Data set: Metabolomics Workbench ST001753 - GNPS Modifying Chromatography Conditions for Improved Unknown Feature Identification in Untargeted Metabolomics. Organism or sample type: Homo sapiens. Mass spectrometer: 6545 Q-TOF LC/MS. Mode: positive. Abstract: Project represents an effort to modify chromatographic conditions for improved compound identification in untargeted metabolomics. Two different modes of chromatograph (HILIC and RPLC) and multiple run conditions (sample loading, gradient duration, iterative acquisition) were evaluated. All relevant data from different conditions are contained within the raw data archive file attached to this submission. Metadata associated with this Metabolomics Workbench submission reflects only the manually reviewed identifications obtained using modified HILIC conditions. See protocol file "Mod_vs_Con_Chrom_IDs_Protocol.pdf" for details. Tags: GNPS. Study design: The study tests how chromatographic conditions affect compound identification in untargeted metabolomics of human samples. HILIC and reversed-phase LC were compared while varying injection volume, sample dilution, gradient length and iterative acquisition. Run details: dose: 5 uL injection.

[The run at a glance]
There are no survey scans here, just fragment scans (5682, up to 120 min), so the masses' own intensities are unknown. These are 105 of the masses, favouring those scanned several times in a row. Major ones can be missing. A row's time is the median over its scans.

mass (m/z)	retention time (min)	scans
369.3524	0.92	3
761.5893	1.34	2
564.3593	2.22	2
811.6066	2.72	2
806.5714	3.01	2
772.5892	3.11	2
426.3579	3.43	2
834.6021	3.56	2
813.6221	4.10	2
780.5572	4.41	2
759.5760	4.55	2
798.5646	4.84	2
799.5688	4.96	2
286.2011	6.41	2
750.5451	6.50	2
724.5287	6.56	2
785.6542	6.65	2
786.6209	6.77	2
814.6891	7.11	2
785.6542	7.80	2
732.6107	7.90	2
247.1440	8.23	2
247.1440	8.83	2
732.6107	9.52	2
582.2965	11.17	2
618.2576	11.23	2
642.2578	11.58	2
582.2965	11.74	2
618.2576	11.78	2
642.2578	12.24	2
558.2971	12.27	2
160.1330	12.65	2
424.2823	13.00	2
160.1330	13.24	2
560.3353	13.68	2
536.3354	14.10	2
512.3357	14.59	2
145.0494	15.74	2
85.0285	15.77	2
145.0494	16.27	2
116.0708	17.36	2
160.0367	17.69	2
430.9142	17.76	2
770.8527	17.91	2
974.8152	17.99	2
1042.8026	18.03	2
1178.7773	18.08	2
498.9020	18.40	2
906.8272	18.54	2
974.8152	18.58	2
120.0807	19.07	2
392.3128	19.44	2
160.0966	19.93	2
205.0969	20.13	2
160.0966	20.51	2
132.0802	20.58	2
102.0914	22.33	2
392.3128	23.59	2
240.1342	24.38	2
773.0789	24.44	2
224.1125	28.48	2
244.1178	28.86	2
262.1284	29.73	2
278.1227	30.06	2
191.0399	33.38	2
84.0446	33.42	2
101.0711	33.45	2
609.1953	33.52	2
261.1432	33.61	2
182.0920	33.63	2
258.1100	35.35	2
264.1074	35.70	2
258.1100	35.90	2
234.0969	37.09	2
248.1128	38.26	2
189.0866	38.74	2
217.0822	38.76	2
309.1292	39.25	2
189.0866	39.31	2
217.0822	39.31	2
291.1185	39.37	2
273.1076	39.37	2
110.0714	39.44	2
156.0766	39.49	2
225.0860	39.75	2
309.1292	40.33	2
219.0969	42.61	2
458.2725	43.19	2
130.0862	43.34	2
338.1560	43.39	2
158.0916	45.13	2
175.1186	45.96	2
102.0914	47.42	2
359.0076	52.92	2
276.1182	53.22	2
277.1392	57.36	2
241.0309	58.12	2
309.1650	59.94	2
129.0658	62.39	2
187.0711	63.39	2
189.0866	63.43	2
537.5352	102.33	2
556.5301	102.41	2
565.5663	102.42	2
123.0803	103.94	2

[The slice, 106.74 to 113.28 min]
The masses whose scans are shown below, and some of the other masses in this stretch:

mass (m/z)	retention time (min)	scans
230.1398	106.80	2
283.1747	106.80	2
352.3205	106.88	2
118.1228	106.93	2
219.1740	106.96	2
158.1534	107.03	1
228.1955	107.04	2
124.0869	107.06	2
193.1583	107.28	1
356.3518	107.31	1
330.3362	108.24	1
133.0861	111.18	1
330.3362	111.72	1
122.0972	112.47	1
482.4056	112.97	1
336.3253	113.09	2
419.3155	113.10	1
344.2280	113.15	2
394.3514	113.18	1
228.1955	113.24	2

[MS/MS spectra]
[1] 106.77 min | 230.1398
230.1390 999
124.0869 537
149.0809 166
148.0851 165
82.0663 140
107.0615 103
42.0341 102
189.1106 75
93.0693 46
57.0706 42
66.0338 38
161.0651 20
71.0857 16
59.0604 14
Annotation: Ion formula C12H16N5+; adduct and structure open. Confidence 0.94. Class: Diazines.
Fragment ions: 230.1390: C12H16N5+ (precursor); 149.0809: C7H9N4+ (loss of C5H7N); 124.0869: C6H10N3+ (loss of C6H6N2); 93.0693: C7H9+ (loss of C5H7N5); 66.0338: C4H4N+ (loss of C8H12N4); 57.0706: C4H9+ (loss of C8H7N5); 42.0341: C2H4N+ (loss of C10H12N4)

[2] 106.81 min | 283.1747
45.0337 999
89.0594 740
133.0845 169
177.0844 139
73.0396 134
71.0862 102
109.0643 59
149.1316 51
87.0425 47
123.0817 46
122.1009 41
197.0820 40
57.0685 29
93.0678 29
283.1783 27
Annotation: [M+H]+ of C12H26O7: Hexaethylene glycol, OCCOCCOCCOCCOCCOCCO, or an isomer much like it. Confidence 0.93. Class: Organooxygen compounds.
Chance of each structure for C12H26O7 [M+H]+: Hexaethylene glycol, OCCOCCOCCOCCOCCOCCO (47%); something else (53%)
Fragment ions: 149.1316: C11H17+; 109.0643: C7H9O+; 89.0594: C4H9O2+ (loss of C8H18O5); 71.0862: C5H11+; 45.0337: C2H5O+

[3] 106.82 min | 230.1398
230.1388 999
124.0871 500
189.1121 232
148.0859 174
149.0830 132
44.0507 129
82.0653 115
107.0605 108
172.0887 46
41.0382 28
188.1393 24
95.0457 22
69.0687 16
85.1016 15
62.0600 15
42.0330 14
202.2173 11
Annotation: Ion formula C12H16N5+; adduct and structure open. Confidence 1.00. Class: Diazines.
Fragment ions: 230.1388: C12H16N5+ (precursor); 189.1121: C10H13N4+ (loss of C2H3N); 149.0830: C7H9N4+ (loss of C5H7N); 148.0859: C8H10N3+ (loss of C4H6N2); 124.0871: C6H10N3+ (loss of C6H6N2); 107.0605: C6H7N2+ (loss of C6H9N3); 82.0653: C5H8N+ (loss of C7H8N4); 41.0382: C3H5+ (loss of C9H11N5)

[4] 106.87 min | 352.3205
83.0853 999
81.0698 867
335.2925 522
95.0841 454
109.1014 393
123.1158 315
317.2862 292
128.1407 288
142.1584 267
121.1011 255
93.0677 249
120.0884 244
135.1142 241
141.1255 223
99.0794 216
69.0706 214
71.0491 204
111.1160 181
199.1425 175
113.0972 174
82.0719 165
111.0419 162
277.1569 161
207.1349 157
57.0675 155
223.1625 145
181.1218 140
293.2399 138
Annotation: Ion formula C22H42NO2+; adduct and structure open. Confidence 0.93.
Fragment ions: 335.2925: C22H39O2+ (loss of NH3); 181.1218: C11H17O2+ (loss of C11H25N); 123.1158: C9H15+; 121.1011: C9H13+; 111.1160: C8H15+; 109.1014: C8H13+; 99.0794: C6H11O+; 83.0853: C6H11+; 81.0698: C6H9+; 71.0491: C4H7O+; 69.0706: C5H9+

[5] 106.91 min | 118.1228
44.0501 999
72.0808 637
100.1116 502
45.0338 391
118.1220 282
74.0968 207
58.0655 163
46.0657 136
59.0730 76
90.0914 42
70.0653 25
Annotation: C6H15NO, seen as [M+H]+. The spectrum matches N,N-Diethylethanolamine, CCN(CC)CCO (MSI level 2). Compound class: Organic nitrogen compounds / Organonitrogen compounds.
Fragment ions: 118.1220: C6H16NO+ (precursor); 100.1116: C6H14N+ (loss of H2O); 74.0968: C4H12N+ (loss of C2H4O); 72.0808: C4H10N+ (loss of C2H6O); 70.0653: C4H8N+; 58.0655: C3H8N+ (loss of C3H8O); 46.0657: C2H8N+ (loss of C4H8O); 45.0338: C2H5O+ (loss of C4H11N); 44.0501: C2H6N+ (loss of C4H10O)

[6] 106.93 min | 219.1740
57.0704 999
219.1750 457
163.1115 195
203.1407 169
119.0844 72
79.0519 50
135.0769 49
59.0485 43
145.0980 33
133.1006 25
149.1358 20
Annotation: Ion formula C15H23O+; adduct and structure open. Confidence 1.00.
Chance of each structure for C15H22O [M+H]+: C=C1C=C(C(C)(C)C)C(=O)C(C(C)(C)C)=C1 (17%); 3,5-Di-tert-butylbenzaldehyde, CC(C)(C)c1cc(C=O)cc(C(C)(C)C)c1 (5%); something else (78%)
Fragment ions: 219.1750: C15H23O+ (precursor); 163.1115: C11H15O+ (loss of C4H8); 119.0844: C9H11+ (loss of C6H12O); 59.0485: C3H7O+ (loss of C12H16); 57.0704: C4H9+ (loss of C11H14O)

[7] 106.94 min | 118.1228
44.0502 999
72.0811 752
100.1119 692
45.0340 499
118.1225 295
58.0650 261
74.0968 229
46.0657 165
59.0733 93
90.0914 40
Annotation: C6H15NO, seen as [M+H]+. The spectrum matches N,N-Diethylethanolamine, CCN(CC)CCO (MSI level 2). Compound class: Organonitrogen compounds.
Fragment ions: 118.1225: C6H16NO+ (precursor); 100.1119: C6H14N+ (loss of H2O); 74.0968: C4H12N+ (loss of C2H4O); 72.0811: C4H10N+ (loss of C2H6O); 58.0650: C3H8N+ (loss of C3H8O); 46.0657: C2H8N+ (loss of C4H8O); 45.0340: C2H5O+ (loss of C4H11N); 44.0502: C2H6N+ (loss of C4H10O)

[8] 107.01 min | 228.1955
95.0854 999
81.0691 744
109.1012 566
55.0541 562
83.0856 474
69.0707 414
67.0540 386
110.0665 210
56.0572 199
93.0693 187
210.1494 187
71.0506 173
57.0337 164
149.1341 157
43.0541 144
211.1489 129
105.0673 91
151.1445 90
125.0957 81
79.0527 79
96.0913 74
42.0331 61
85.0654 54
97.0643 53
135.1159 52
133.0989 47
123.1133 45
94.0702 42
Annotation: Ion formula C13H26NO2+; adduct and structure open. Confidence 0.98.
Fragment ions: 135.1159: C10H15+; 125.0957: C8H13O+ (loss of C5H13NO); 109.1012: C8H13+ (loss of C5H13NO2); 97.0643: C6H9O+ (loss of C7H17NO); 95.0854: C7H11+ (loss of C6H15NO2); 93.0693: C7H9+; 85.0654: C5H9O+ (loss of C8H17NO); 83.0856: C6H11+ (loss of C7H15NO2); 81.0691: C6H9+ (loss of C7H17NO2); 69.0707: C5H9+ (loss of C8H17NO2); 67.0540: C5H7+ (loss of C8H19NO2); 57.0337: C3H5O+ (loss of C10H21NO); 55.0541: C4H7+ (loss of C9H19NO2); 43.0541: C3H7+ (loss of C10H19NO2); 42.0331: C2H4N+ (loss of C11H22O2)

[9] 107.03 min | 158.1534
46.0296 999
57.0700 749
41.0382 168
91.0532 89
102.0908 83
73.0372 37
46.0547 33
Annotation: Ion C9H20NO+, likely [M+H]+ of C9H19NO; structure open. Confidence 0.98.
Fragment ions: 102.0908: C5H12NO+ (loss of C4H8); 57.0700: C4H9+ (loss of C5H11NO); 46.0296: CH4NO+ (loss of C8H16); 41.0382: C3H5+ (loss of C6H15NO)

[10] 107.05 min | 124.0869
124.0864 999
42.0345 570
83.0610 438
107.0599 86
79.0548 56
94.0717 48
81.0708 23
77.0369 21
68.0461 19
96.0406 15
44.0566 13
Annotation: Ion formula C6H10N3+; adduct and structure open. Confidence 1.00.
Fragment ions: 124.0864: C6H10N3+ (precursor); 107.0599: C6H7N2+ (loss of NH3); 83.0610: C4H7N2+ (loss of C2H3N); 42.0345: C2H4N+ (loss of C4H6N2)

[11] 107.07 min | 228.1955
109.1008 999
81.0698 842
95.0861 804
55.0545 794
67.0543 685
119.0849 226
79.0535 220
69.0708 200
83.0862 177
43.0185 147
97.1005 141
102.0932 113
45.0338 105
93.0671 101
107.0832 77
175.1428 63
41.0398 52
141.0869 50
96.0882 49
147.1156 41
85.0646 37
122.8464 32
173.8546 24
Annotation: Ion formula C13H26NO2+; adduct and structure open. Confidence 1.00.
Fragment ions: 147.1156: C11H15+; 119.0849: C9H11+; 109.1008: C8H13+ (loss of C5H13NO2); 97.1005: C7H13+ (loss of C6H13NO2); 95.0861: C7H11+ (loss of C6H15NO2); 83.0862: C6H11+ (loss of C7H15NO2); 81.0698: C6H9+ (loss of C7H17NO2); 79.0535: C6H7+; 69.0708: C5H9+ (loss of C8H17NO2); 67.0543: C5H7+ (loss of C8H19NO2); 55.0545: C4H7+ (loss of C9H19NO2); 45.0338: C2H5O+ (loss of C11H21NO); 43.0185: C2H3O+ (loss of C11H23NO)

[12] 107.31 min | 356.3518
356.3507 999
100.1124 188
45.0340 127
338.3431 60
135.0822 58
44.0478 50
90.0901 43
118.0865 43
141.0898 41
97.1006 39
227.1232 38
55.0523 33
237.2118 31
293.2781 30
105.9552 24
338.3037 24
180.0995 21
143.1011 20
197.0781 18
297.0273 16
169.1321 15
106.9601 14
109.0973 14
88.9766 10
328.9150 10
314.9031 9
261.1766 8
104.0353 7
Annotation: Ion formula C22H46NO2+; adduct and structure open. Confidence 0.97. Class: Fatty Acyls.
Chance of each structure: Phytyl acetate, CC(=O)OCC=C(C)CCCC(C)CCCC(C)CCCC(C)C as [M+NH4]+ (7%); 2-(diethylamino)ethyl hexadecanoate, CCCCCCCCCCCCCCCC(=O)OCCN(CC)CC as [M+H]+ (6%); 6-aminohexyl hexadecanoate, CCCCCCCCCCCCCCCC(=O)OCCCCCCN as [M+H]+ (6%); something else (81%)
Fragment ions: 356.3507: C22H46NO2+ (precursor); 338.3431: C22H44NO+ (loss of H2O); 141.0898: C8H13O2+; 118.0865: C5H12NO2+; 100.1124: C6H14N+; 97.1006: C7H13+; 90.0901: C4H12NO+; 45.0340: C2H5O+

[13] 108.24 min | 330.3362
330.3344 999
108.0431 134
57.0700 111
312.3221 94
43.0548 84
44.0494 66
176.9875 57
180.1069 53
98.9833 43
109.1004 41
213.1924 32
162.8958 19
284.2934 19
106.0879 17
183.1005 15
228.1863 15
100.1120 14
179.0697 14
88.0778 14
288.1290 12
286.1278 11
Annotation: Ion formula probably C20H44NO2+. A better scan would help confirm this.

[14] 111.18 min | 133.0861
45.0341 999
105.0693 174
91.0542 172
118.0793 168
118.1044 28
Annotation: Ion C6H13O3+, likely [M+H]+ of C6H12O3; structure open. Confidence 0.85.
Chance of each structure for C6H12O3 [M+H]+: Paraldehyde, CC1OC(C)OC(C)O1 (36%); something else (64%)
Fragment ions: 45.0341: C2H5O+ (loss of C4H8O2)

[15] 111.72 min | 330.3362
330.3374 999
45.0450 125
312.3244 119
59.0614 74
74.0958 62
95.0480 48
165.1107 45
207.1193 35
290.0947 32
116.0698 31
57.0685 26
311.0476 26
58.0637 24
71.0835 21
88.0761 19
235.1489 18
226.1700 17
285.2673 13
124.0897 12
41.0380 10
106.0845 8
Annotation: Ion formula probably C20H44NO2+.

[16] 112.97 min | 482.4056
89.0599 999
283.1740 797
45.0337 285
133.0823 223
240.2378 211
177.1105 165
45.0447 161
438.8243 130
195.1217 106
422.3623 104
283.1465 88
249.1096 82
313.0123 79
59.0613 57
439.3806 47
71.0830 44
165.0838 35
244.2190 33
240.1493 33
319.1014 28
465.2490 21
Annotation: Ion formula probably C25H56NO7+. This spectrum alone may not be enough to confirm it. Confidence 0.64.
Chance of each structure for C25H52O7 [M+NH4]+: CCCCCCCCCCCCCOCCOCCOCCOCCOCCOCCO (14%); CCCCCCCCCCCC(C)OCCOCCOCCOCCOCCOCCO (in silico) (3%); something else (83%)
Fragment ions: 283.1740: C12H27O7+ (loss of C13H29N); 195.1217: C8H19O5+; 45.0337: C2H5O+

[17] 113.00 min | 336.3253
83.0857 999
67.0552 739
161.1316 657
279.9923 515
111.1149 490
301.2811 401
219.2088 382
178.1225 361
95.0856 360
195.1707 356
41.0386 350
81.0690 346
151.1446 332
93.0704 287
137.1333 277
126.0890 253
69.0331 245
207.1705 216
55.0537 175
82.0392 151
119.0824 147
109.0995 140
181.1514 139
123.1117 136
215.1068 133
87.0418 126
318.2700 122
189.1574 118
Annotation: Ion formula probably C22H42NO+.

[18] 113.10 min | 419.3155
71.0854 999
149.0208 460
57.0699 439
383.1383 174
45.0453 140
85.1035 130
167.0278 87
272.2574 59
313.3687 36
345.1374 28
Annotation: Ion C26H43O4+, likely [M+H]+ of C26H42O4; structure open. A better scan would help confirm this. Confidence 0.84.
Chance of each structure for C26H42O4 [M+H]+: Diisononyl phthalate, CC(C)CCCCCCOC(=O)c1ccccc1C(=O)OCCCCCCC(C)C (23%); Bis(3,5,5-trimethylhexyl) phthalate, CC(CCOC(=O)c1ccccc1C(=O)OCCC(C)CC(C)(C)C)CC(C)(C)C (9%); bis(4,5-dimethylheptyl) benzene-1,2-dicarboxylate, CCC(C)C(C)CCCOC(=O)c1ccccc1C(=O)OCCCC(C)C(C)CC (7%); bis(4,6-dimethylheptyl) benzene-1,2-dicarboxylate, CC(C)CC(C)CCCOC(=O)c1ccccc1C(=O)OCCCC(C)CC(C)C (6%); bis(4,5,5-trimethylhexyl) benzene-1,2-dicarboxylate, CC(CCCOC(=O)c1ccccc1C(=O)OCCCC(C)C(C)(C)C)C(C)(C)C (5%); something else (50%)
Fragment ions: 71.0854: C5H11+; 57.0699: C4H9+

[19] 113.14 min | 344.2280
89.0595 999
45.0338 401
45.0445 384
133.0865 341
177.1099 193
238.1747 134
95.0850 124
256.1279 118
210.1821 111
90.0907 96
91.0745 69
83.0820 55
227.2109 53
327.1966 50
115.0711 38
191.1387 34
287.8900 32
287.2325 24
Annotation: Likely heptaethylene glycol, OCCOCCOCCOCCOCCOCCOCCO (C14H30O8, [M+NH4]+). Confidence 0.82. Class: Organooxygen compounds. A better scan would help confirm this.
Chance of each structure for C14H30O8 [M+NH4]+: heptaethylene glycol, OCCOCCOCCOCCOCCOCCOCCO (82%); something else (18%)
Fragment ions: 133.0865: C6H13O3+ (*CCOCCOCCO); 95.0850: C7H11+; 91.0745: C4H11O2+ (*CCOCCO); 89.0595: C4H9O2+ (*CCOCCO); 45.0338: C2H5O+

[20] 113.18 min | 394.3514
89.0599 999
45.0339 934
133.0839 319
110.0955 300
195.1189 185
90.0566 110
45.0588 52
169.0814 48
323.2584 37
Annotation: Ion formula C21H48NO5+; adduct and structure open. Confidence 0.94. Class: Organooxygen compounds. A better scan would help confirm this.
Fragment ions: 45.0339: C2H5O+

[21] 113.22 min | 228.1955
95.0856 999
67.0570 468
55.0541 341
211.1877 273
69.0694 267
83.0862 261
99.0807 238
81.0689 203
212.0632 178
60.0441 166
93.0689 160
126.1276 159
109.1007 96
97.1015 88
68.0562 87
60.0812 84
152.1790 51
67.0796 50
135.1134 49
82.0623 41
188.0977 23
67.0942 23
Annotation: Ion C13H26NO2+, likely [M+H]+ of C13H25NO2; structure open. Confidence 0.78.
Fragment ions: 126.1276: C8H16N+ (loss of C5H10O2); 109.1007: C8H13+ (loss of C5H13NO2); 99.0807: C6H11O+ (loss of C7H15NO); 97.1015: C7H13+ (loss of C6H13NO2); 95.0856: C7H11+ (loss of C6H15NO2); 93.0689: C7H9+; 83.0862: C6H11+ (loss of C7H15NO2); 81.0689: C6H9+ (loss of C7H17NO2); 69.0694: C5H9+ (loss of C8H17NO2); 60.0812: C3H10N+ (loss of C10H16O2); 60.0441: C2H6NO+ (loss of C11H20O); 55.0541: C4H7+ (loss of C9H19NO2)

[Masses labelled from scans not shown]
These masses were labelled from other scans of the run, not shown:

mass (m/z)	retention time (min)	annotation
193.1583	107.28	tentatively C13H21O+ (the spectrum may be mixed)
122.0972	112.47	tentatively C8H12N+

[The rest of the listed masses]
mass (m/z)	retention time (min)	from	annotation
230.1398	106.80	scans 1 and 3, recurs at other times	C12H16N5+ (perhaps background, or a peak's tail)
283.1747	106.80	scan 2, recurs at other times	Hexaethylene glycol or an isomer, C12H26O7 [M+H]+, usually a lab contaminant (perhaps background, or a peak's tail)
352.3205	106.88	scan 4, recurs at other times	C22H42NO2+ (perhaps background, or a peak's tail)
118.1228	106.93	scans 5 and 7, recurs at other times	putatively N,N-Diethylethanolamine, C6H15NO [M+H]+, usually a lab contaminant (perhaps background, or a peak's tail)
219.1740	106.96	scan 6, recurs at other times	C15H23O+ (perhaps background, or a peak's tail)
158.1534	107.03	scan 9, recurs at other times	probably C9H19NO [M+H]+ (perhaps background, or a peak's tail)
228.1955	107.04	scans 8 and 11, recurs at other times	C13H26NO2+ (perhaps background, or a peak's tail)
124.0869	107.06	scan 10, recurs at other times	C6H10N3+ (perhaps background, or a peak's tail)
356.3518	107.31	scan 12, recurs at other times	C22H46NO2+ (perhaps background, or a peak's tail)
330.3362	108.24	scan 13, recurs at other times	tentatively C20H44NO2+ (perhaps background, or a peak's tail)
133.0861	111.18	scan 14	probably C6H12O3 [M+H]+
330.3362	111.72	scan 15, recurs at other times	tentatively C20H44NO2+ (perhaps background, or a peak's tail)
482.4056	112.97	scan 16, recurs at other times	tentatively C25H56NO7+ (perhaps background, or a peak's tail)
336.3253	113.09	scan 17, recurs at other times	tentatively C22H42NO+ (perhaps background, or a peak's tail)
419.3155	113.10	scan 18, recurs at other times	probably C26H42O4 [M+H]+ (perhaps background, or a peak's tail)
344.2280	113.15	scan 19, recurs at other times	likely heptaethylene glycol, C14H30O8 [M+NH4]+, usually a lab contaminant (perhaps background, or a peak's tail)
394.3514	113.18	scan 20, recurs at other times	probably C21H48NO5+ (perhaps background, or a peak's tail)
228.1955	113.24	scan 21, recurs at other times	probably C13H25NO2 [M+H]+ (perhaps background, or a peak's tail)